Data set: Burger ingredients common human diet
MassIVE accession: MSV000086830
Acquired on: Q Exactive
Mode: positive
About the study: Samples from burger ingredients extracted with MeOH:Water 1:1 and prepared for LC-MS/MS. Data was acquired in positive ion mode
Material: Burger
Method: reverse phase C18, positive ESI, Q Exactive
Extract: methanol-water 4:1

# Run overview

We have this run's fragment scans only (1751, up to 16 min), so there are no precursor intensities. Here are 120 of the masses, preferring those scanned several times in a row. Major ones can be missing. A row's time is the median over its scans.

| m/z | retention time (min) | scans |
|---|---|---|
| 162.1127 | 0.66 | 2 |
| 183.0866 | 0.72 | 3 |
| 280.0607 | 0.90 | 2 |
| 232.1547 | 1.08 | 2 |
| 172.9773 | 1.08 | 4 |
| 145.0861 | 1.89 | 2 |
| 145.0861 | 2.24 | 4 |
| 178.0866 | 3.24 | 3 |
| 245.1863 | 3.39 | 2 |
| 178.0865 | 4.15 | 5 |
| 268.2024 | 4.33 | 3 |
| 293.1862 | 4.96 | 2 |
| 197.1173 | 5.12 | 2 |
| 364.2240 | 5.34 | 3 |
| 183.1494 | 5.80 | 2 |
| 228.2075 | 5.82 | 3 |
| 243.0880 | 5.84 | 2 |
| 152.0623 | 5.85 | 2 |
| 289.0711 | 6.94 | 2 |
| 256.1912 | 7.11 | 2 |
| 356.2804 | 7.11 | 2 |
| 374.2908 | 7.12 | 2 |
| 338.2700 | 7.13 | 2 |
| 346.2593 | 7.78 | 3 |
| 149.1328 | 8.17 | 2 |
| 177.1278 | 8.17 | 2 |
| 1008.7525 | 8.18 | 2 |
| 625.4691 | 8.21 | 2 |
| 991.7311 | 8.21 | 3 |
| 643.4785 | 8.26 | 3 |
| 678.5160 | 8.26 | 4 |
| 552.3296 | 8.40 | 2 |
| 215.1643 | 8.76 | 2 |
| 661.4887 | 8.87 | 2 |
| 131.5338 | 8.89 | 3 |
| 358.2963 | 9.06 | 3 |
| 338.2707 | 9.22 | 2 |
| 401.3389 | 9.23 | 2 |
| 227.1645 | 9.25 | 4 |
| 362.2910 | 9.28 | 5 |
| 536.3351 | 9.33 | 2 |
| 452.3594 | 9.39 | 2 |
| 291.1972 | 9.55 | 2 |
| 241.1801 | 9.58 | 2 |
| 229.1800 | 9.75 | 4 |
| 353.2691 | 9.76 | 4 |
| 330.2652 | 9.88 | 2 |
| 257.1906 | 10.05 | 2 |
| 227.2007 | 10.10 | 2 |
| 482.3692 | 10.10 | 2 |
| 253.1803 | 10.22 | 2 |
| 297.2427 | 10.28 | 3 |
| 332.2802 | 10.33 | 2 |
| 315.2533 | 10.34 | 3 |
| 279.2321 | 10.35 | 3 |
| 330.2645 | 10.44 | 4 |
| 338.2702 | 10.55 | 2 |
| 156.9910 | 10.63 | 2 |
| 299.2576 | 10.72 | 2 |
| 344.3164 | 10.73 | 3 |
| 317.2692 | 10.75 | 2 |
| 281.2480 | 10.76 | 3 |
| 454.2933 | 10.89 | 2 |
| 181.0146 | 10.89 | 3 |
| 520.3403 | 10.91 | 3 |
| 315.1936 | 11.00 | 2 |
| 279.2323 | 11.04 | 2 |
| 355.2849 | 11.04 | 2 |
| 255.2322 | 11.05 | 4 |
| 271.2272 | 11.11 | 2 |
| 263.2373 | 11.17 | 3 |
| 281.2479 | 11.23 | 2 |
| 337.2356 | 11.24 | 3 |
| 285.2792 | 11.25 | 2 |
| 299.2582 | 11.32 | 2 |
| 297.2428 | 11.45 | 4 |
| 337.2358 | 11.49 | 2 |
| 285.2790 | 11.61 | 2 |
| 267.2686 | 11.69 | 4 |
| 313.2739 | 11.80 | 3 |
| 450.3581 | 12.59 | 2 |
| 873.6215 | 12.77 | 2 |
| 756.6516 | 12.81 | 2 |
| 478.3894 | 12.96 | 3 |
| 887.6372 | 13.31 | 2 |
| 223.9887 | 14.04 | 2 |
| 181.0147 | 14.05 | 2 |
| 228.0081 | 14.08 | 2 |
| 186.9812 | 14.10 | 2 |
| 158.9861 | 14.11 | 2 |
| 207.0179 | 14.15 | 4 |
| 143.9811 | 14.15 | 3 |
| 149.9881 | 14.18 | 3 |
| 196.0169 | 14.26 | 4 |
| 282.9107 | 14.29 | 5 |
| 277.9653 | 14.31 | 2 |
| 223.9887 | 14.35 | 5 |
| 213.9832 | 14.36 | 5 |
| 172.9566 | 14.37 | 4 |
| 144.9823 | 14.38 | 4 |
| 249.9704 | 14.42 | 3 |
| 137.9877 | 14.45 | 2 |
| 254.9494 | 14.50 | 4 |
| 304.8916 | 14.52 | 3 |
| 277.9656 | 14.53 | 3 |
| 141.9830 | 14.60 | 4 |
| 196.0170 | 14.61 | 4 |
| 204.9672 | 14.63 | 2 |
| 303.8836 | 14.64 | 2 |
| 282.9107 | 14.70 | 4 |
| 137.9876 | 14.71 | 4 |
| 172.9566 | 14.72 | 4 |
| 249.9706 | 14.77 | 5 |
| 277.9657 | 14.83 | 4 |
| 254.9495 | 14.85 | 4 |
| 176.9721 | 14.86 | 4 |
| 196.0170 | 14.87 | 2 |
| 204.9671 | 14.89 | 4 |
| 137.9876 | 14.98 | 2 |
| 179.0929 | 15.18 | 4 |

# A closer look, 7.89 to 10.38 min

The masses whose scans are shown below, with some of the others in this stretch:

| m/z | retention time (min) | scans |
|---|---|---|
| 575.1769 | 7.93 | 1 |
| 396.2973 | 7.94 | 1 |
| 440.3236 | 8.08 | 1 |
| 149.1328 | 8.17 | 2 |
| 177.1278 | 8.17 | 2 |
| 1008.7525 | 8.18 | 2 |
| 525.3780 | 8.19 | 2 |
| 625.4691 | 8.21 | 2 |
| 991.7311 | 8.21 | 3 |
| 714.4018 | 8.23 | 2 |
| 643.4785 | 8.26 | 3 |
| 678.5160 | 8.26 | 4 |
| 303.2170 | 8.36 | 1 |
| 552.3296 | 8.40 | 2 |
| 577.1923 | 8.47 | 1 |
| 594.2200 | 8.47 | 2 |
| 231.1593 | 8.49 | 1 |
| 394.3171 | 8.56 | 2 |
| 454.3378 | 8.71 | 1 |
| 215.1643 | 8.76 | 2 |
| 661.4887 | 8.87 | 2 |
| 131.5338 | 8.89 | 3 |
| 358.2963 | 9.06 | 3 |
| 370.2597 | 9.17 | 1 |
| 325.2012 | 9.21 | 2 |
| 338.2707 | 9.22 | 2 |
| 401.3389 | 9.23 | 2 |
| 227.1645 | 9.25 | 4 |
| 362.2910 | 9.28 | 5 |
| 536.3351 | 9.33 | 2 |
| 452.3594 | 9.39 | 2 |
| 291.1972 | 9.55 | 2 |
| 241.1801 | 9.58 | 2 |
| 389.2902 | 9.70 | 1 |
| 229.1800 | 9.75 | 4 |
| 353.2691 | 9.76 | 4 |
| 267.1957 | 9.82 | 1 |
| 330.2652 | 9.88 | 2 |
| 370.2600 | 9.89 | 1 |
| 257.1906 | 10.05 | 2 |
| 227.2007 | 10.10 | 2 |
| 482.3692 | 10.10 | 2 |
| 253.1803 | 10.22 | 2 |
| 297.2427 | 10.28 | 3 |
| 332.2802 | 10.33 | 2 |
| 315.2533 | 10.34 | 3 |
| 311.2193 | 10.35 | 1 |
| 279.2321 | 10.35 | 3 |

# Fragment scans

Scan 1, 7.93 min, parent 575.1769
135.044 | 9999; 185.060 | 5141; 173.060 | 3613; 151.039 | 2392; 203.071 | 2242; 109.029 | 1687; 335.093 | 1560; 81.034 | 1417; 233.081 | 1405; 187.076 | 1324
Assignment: C28H31O13+; most likely C28H30O13 as [M+H]+. No structure assigned. Class: Lignan glycosides.
Peak formulas, by exact mass:
81.034 C5H5O+
109.029 C6H5O2+
135.044 C8H7O2+
151.039 C8H7O3+
173.060 C11H9O2+
185.060 C12H9O2+
187.076 C12H11O2+
203.071 C12H11O3+
233.081 C13H13O4+
Ranked candidates for C28H30O13 [M+H]+:
CC(=O)OCC1OC(Oc2cc3c(cc2C2OCC4C(c5ccc6c(c5)OCO6)OCC24)OCO3)C(O)C(O)C1O (in silico), p=0.19
none of these, p=0.81

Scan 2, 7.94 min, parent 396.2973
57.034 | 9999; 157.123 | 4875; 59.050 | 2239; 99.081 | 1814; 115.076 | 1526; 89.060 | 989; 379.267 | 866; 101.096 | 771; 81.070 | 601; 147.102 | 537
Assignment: C19H42NO7+; most likely C19H38O7 as [M+NH4]+. No structure assigned. Class: Organooxygen compounds.
Peak formulas, by exact mass:
57.034 C3H5O+
59.050 C3H7O+
81.070 C6H9+
89.060 C4H9O2+
99.081 C6H11O+
101.096 C6H13O+
115.076 C6H11O2+
147.102 C7H15O3+
157.123 C9H17O2+
Ranked candidates for C19H38O7 [M+NH4]+:
C=CCOCC(C)OCC(C)OCC(C)OCC(C)OCCOCCO (in silico), p=0.11
C=CCOCC(C)OCC(C)OCC(C)OCC(C)OCC(O)COC (in silico), p=0.08
none of these, p=0.81

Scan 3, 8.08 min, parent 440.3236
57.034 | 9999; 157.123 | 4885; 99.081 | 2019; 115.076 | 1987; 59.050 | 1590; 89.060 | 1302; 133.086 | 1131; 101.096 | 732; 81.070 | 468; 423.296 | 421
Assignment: C21H46NO8+; most likely C21H42O8 as [M+NH4]+. No structure assigned.
Peak formulas, by exact mass:
57.034 C3H5O+
59.050 C3H7O+
81.070 C6H9+
89.060 C4H9O2+
99.081 C6H11O+
101.096 C6H13O+
115.076 C6H11O2+
133.086 C6H13O3+
157.123 C9H17O2+
423.296 C21H43O8+
Ranked candidates for C21H42O8 [M+NH4]+:
C=CCOCC(C)OCC(C)OCC(C)OCC(C)OCCOCCOCCO (in silico), p=0.18
C=C(C)OCC(C)OCC(C)OCC(C)OCC(C)OCCOCCOCCO (in silico), p=0.03
none of these, p=0.79

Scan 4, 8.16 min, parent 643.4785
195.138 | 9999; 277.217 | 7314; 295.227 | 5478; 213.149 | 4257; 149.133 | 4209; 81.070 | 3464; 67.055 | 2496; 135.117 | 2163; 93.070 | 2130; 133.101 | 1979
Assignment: The ion is C36H67O9+. Another ion of the same compound would help confirm this.
Peak formulas, by exact mass:
67.055 C5H7+
81.070 C6H9+
93.070 C7H9+
133.101 C10H13+
135.117 C10H15+
149.133 C11H17+
195.138 C12H19O2+
213.149 C12H21O3+
277.217 C18H29O2+
295.227 C18H31O3+

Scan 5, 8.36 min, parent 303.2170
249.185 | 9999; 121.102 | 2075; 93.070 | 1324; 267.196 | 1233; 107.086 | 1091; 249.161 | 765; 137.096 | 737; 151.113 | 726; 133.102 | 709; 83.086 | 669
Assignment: C16H31O5+; most likely C16H30O5 as [M+H]+. No structure assigned. Class: Fatty Acyls.
Peak formulas, by exact mass:
83.086 C6H11+
93.070 C7H9+
107.086 C8H11+
121.102 C9H13+
133.102 C10H13+
137.096 C9H13O+
151.113 C10H15O+
249.185 C16H25O2+
267.196 C16H27O3+

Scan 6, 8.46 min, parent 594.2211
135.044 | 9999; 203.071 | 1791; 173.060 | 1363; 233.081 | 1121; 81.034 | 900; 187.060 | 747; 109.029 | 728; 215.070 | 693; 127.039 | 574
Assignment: C28H36NO13+; most likely C28H32O13 as [M+NH4]+. No structure assigned.
Peak formulas, by exact mass:
81.034 C5H5O+
109.029 C6H5O2+
127.039 C6H7O3+
135.044 C8H7O2+
173.060 C11H9O2+
187.060 C8H11O5+
203.071 C12H11O3+
215.070 C13H11O3+
233.081 C13H13O4+

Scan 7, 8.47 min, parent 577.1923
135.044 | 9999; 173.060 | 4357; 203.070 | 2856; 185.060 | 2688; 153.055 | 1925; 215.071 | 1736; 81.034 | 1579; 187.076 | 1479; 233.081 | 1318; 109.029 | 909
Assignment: Appears at about the same time as scan 6, and the two masses fit one molecule, C28H32O13, as [M+NH4]+ there and [M+H]+ here. So this ion is probably C28H33O13+.
Peak formulas, by exact mass:
81.034 C5H5O+
109.029 C6H5O2+
135.044 C8H7O2+
153.055 C8H9O3+
173.060 C11H9O2+
185.060 C12H9O2+
187.076 C12H11O2+
203.070 C12H11O3+
215.071 C13H11O3+
233.081 C13H13O4+

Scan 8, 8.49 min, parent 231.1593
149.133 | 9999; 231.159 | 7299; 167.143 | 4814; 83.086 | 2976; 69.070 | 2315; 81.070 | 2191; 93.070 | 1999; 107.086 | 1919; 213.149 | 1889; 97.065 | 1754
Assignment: C12H23O4+; most likely C12H22O4 as [M+H]+. No structure assigned.
Peak formulas, by exact mass:
69.070 C5H9+
81.070 C6H9+
83.086 C6H11+
93.070 C7H9+
97.065 C6H9O+
107.086 C8H11+
149.133 C11H17+
167.143 C11H19O+
213.149 C12H21O3+
231.159 C12H23O4+ precursor
Ranked candidates for C12H22O4 [M+H]+:
Dodecanedioic acid, O=C(O)CCCCCCCCCCC(=O)O, p=0.39
none of these, p=0.61

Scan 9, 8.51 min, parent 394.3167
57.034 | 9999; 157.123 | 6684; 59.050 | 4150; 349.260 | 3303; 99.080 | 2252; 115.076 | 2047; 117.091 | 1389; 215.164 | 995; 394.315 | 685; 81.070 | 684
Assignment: The ion is C20H44NO6+.
Peak formulas, by exact mass:
57.034 C3H5O+
59.050 C3H7O+
81.070 C6H9+
99.080 C6H11O+
115.076 C6H11O2+
117.091 C6H13O2+
157.123 C9H17O2+
215.164 C12H23O3+
349.260 C18H37O6+
394.315 C20H44NO6+ precursor

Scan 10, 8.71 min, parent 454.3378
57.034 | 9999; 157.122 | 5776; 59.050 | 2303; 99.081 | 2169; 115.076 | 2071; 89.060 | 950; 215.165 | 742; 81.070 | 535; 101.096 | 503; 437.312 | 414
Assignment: C22H48NO8+; most likely C22H44O8 as [M+NH4]+. No structure assigned.
Peak formulas, by exact mass:
57.034 C3H5O+
59.050 C3H7O+
81.070 C6H9+
89.060 C4H9O2+
99.081 C6H11O+
101.096 C6H13O+
115.076 C6H11O2+
157.122 C9H17O2+
215.165 C12H23O3+
437.312 C22H45O8+

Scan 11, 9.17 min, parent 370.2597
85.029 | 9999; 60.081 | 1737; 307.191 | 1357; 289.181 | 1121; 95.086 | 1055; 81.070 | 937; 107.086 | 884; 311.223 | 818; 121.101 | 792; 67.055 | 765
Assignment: acylcarnitine; CAR 13:2;O; C20H35NO5; [M+H]+. Only the carbons, unsaturation and extra oxygens of the chain are known.
Peak formulas, by exact mass:
60.081 C3H10N+
67.055 C5H7+
81.070 C6H9+
85.029 C4H5O2+
95.086 C7H11+
107.086 C8H11+
121.101 C9H13+
289.181 C18H25O3+
307.191 C18H27O4+
311.223 C18H31O4+

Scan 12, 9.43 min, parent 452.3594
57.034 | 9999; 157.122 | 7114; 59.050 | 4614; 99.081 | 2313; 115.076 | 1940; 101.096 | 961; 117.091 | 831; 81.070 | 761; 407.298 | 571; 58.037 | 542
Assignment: C23H50NO7+; most likely C23H46O7 as [M+NH4]+. No structure assigned.
Peak formulas, by exact mass:
57.034 C3H5O+
59.050 C3H7O+
81.070 C6H9+
99.081 C6H11O+
101.096 C6H13O+
115.076 C6H11O2+
117.091 C6H13O2+
157.122 C9H17O2+

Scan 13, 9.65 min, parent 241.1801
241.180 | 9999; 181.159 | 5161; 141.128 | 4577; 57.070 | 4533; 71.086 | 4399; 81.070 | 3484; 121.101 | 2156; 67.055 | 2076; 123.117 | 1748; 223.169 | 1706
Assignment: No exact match. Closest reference: 8-hydroxy-8-(3-octyloxiran-2-yl)octanoic acid, CCCCCCCCC1OC1C(O)CCCCCCC(=O)O ([M+H-H2O]+ 297.2424), shifted by -56.0626 (-C4H8). (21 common, 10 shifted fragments) Ion formula C14H25O3+. The link is tentative.
Peak formulas, by exact mass:
57.070 C4H9+
67.055 C5H7+
71.086 C5H11+
81.070 C6H9+
121.101 C9H13+
123.117 C9H15+
141.128 C9H17O+
223.169 C14H23O2+
241.180 C14H25O3+ precursor

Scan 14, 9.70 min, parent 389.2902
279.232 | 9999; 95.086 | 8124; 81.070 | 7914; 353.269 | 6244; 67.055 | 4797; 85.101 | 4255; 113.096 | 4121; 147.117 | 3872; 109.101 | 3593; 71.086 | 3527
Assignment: C21H41O6+; most likely C21H40O6 as [M+H]+. No structure assigned.
Peak formulas, by exact mass:
67.055 C5H7+
71.086 C5H11+
81.070 C6H9+
85.101 C6H13+
95.086 C7H11+
109.101 C8H13+
113.096 C7H13O+
147.117 C11H15+
279.232 C18H31O2+
353.269 C21H37O4+

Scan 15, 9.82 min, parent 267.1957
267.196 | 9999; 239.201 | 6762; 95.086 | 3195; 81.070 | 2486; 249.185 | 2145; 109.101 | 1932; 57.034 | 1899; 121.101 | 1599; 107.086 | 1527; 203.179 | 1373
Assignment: The ion is C16H27O3+.
Peak formulas, by exact mass:
57.034 C3H5O+
81.070 C6H9+
95.086 C7H11+
107.086 C8H11+
109.101 C8H13+
121.101 C9H13+
203.179 C15H23+
239.201 C15H27O2+
249.185 C16H25O2+
267.196 C16H27O3+ precursor

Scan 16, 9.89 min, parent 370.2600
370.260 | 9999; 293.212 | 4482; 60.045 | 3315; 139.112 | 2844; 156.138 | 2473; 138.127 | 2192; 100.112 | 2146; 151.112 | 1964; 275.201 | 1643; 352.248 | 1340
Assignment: The ion is C20H36NO5+.
Peak formulas, by exact mass:
60.045 C2H6NO+
100.112 C6H14N+
138.127 C9H16N+
139.112 C9H15O+
151.112 C10H15O+
156.138 C9H18NO+
275.201 C18H27O2+
293.212 C18H29O3+
352.248 C20H34NO4+
370.260 C20H36NO5+ precursor

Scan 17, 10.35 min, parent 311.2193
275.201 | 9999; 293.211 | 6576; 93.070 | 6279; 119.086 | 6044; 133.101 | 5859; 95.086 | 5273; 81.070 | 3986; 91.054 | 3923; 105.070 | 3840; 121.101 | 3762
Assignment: Low-mass fragments fit 105.070 C8H9+, 95.086 C7H11+, 93.070 C7H9+, 91.054 C7H7+, 81.070 C6H9+.

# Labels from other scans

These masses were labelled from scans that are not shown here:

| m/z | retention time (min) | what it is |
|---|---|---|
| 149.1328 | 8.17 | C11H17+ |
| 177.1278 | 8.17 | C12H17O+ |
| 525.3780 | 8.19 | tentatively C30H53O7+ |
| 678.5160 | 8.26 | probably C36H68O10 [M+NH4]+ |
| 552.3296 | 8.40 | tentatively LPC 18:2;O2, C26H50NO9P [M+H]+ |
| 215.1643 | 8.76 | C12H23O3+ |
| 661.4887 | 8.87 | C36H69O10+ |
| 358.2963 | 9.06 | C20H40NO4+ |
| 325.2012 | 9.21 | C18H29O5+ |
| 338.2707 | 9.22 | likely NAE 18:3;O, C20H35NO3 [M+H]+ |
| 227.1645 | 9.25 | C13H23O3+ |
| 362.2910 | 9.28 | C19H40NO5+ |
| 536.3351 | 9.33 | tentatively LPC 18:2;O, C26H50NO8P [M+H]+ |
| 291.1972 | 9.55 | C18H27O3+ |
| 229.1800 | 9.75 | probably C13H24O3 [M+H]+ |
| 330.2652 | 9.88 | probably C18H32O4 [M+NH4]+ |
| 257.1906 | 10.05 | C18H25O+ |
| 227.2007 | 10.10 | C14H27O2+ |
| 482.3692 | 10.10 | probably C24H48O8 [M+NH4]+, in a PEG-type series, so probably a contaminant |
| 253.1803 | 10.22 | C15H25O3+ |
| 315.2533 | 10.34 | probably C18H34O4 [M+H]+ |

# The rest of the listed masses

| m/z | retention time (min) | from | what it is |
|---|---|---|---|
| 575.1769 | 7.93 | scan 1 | probably C28H30O13 [M+H]+ |
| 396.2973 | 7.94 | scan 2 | probably C19H38O7 [M+NH4]+ |
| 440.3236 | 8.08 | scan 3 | probably C21H42O8 [M+NH4]+ |
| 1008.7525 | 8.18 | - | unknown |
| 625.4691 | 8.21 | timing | probably [M+H-2H2O]+ of the molecule that gives 678.5160 (C36H68O10) |
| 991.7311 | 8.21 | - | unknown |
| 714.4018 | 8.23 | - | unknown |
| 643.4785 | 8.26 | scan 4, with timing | probably [M+H-H2O]+ of the molecule that gives 678.5160 (C36H68O10) |
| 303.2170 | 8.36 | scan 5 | probably C16H30O5 [M+H]+ |
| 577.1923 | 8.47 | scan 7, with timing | probably [M+H]+ of the molecule that gives 594.2200 (C28H32O13) |
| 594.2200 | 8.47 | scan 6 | probably C28H32O13 [M+NH4]+ |
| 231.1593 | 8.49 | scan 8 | probably C12H22O4 [M+H]+ |
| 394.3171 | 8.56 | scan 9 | C20H44NO6+ |
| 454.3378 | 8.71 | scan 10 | probably C22H44O8 [M+NH4]+ |
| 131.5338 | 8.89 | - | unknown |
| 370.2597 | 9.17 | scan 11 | CAR 13:2;O, C20H35NO5 [M+H]+ |
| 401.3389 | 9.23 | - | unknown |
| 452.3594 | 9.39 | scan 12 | probably C23H46O7 [M+NH4]+ |
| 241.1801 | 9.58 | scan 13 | C14H25O3+ |
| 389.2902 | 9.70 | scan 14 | probably C21H40O6 [M+H]+ |
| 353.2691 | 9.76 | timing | probably [M+H-2H2O]+ of the molecule that gives 389.2902 (C21H40O6) |
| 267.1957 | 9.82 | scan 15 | C16H27O3+ |
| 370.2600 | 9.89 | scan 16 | C20H36NO5+ |
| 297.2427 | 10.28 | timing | probably [M+H-H2O]+ of the molecule that gives 315.2533 (C18H34O4) |
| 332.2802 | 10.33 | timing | probably [M+NH4]+ of the molecule that gives 315.2533 (C18H34O4) |
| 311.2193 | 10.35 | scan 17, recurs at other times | unknown (perhaps background, or a peak's tail) |
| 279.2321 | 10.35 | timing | probably [M+H-2H2O]+ of the molecule that gives 315.2533 (C18H34O4) |

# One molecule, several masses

- At 8.26 min, 3 masses probably come from one molecule, C36H68O10: 678.5160 [M+NH4]+, 643.4785 [M+H-H2O]+ and 625.4691 [M+H-2H2O]+.
- At 8.47 min, 2 masses probably come from one molecule, C28H32O13: 594.2200 [M+NH4]+ and 577.1923 [M+H]+.
- At 9.70 min, 2 masses probably come from one molecule, C21H40O6: 389.2902 [M+H]+ and 353.2691 [M+H-2H2O]+.
- At 10.34 min, 4 masses probably come from one molecule, C18H34O4: 315.2533 [M+H]+, 332.2802 [M+NH4]+, 297.2427 [M+H-H2O]+ and 279.2321 [M+H-2H2O]+.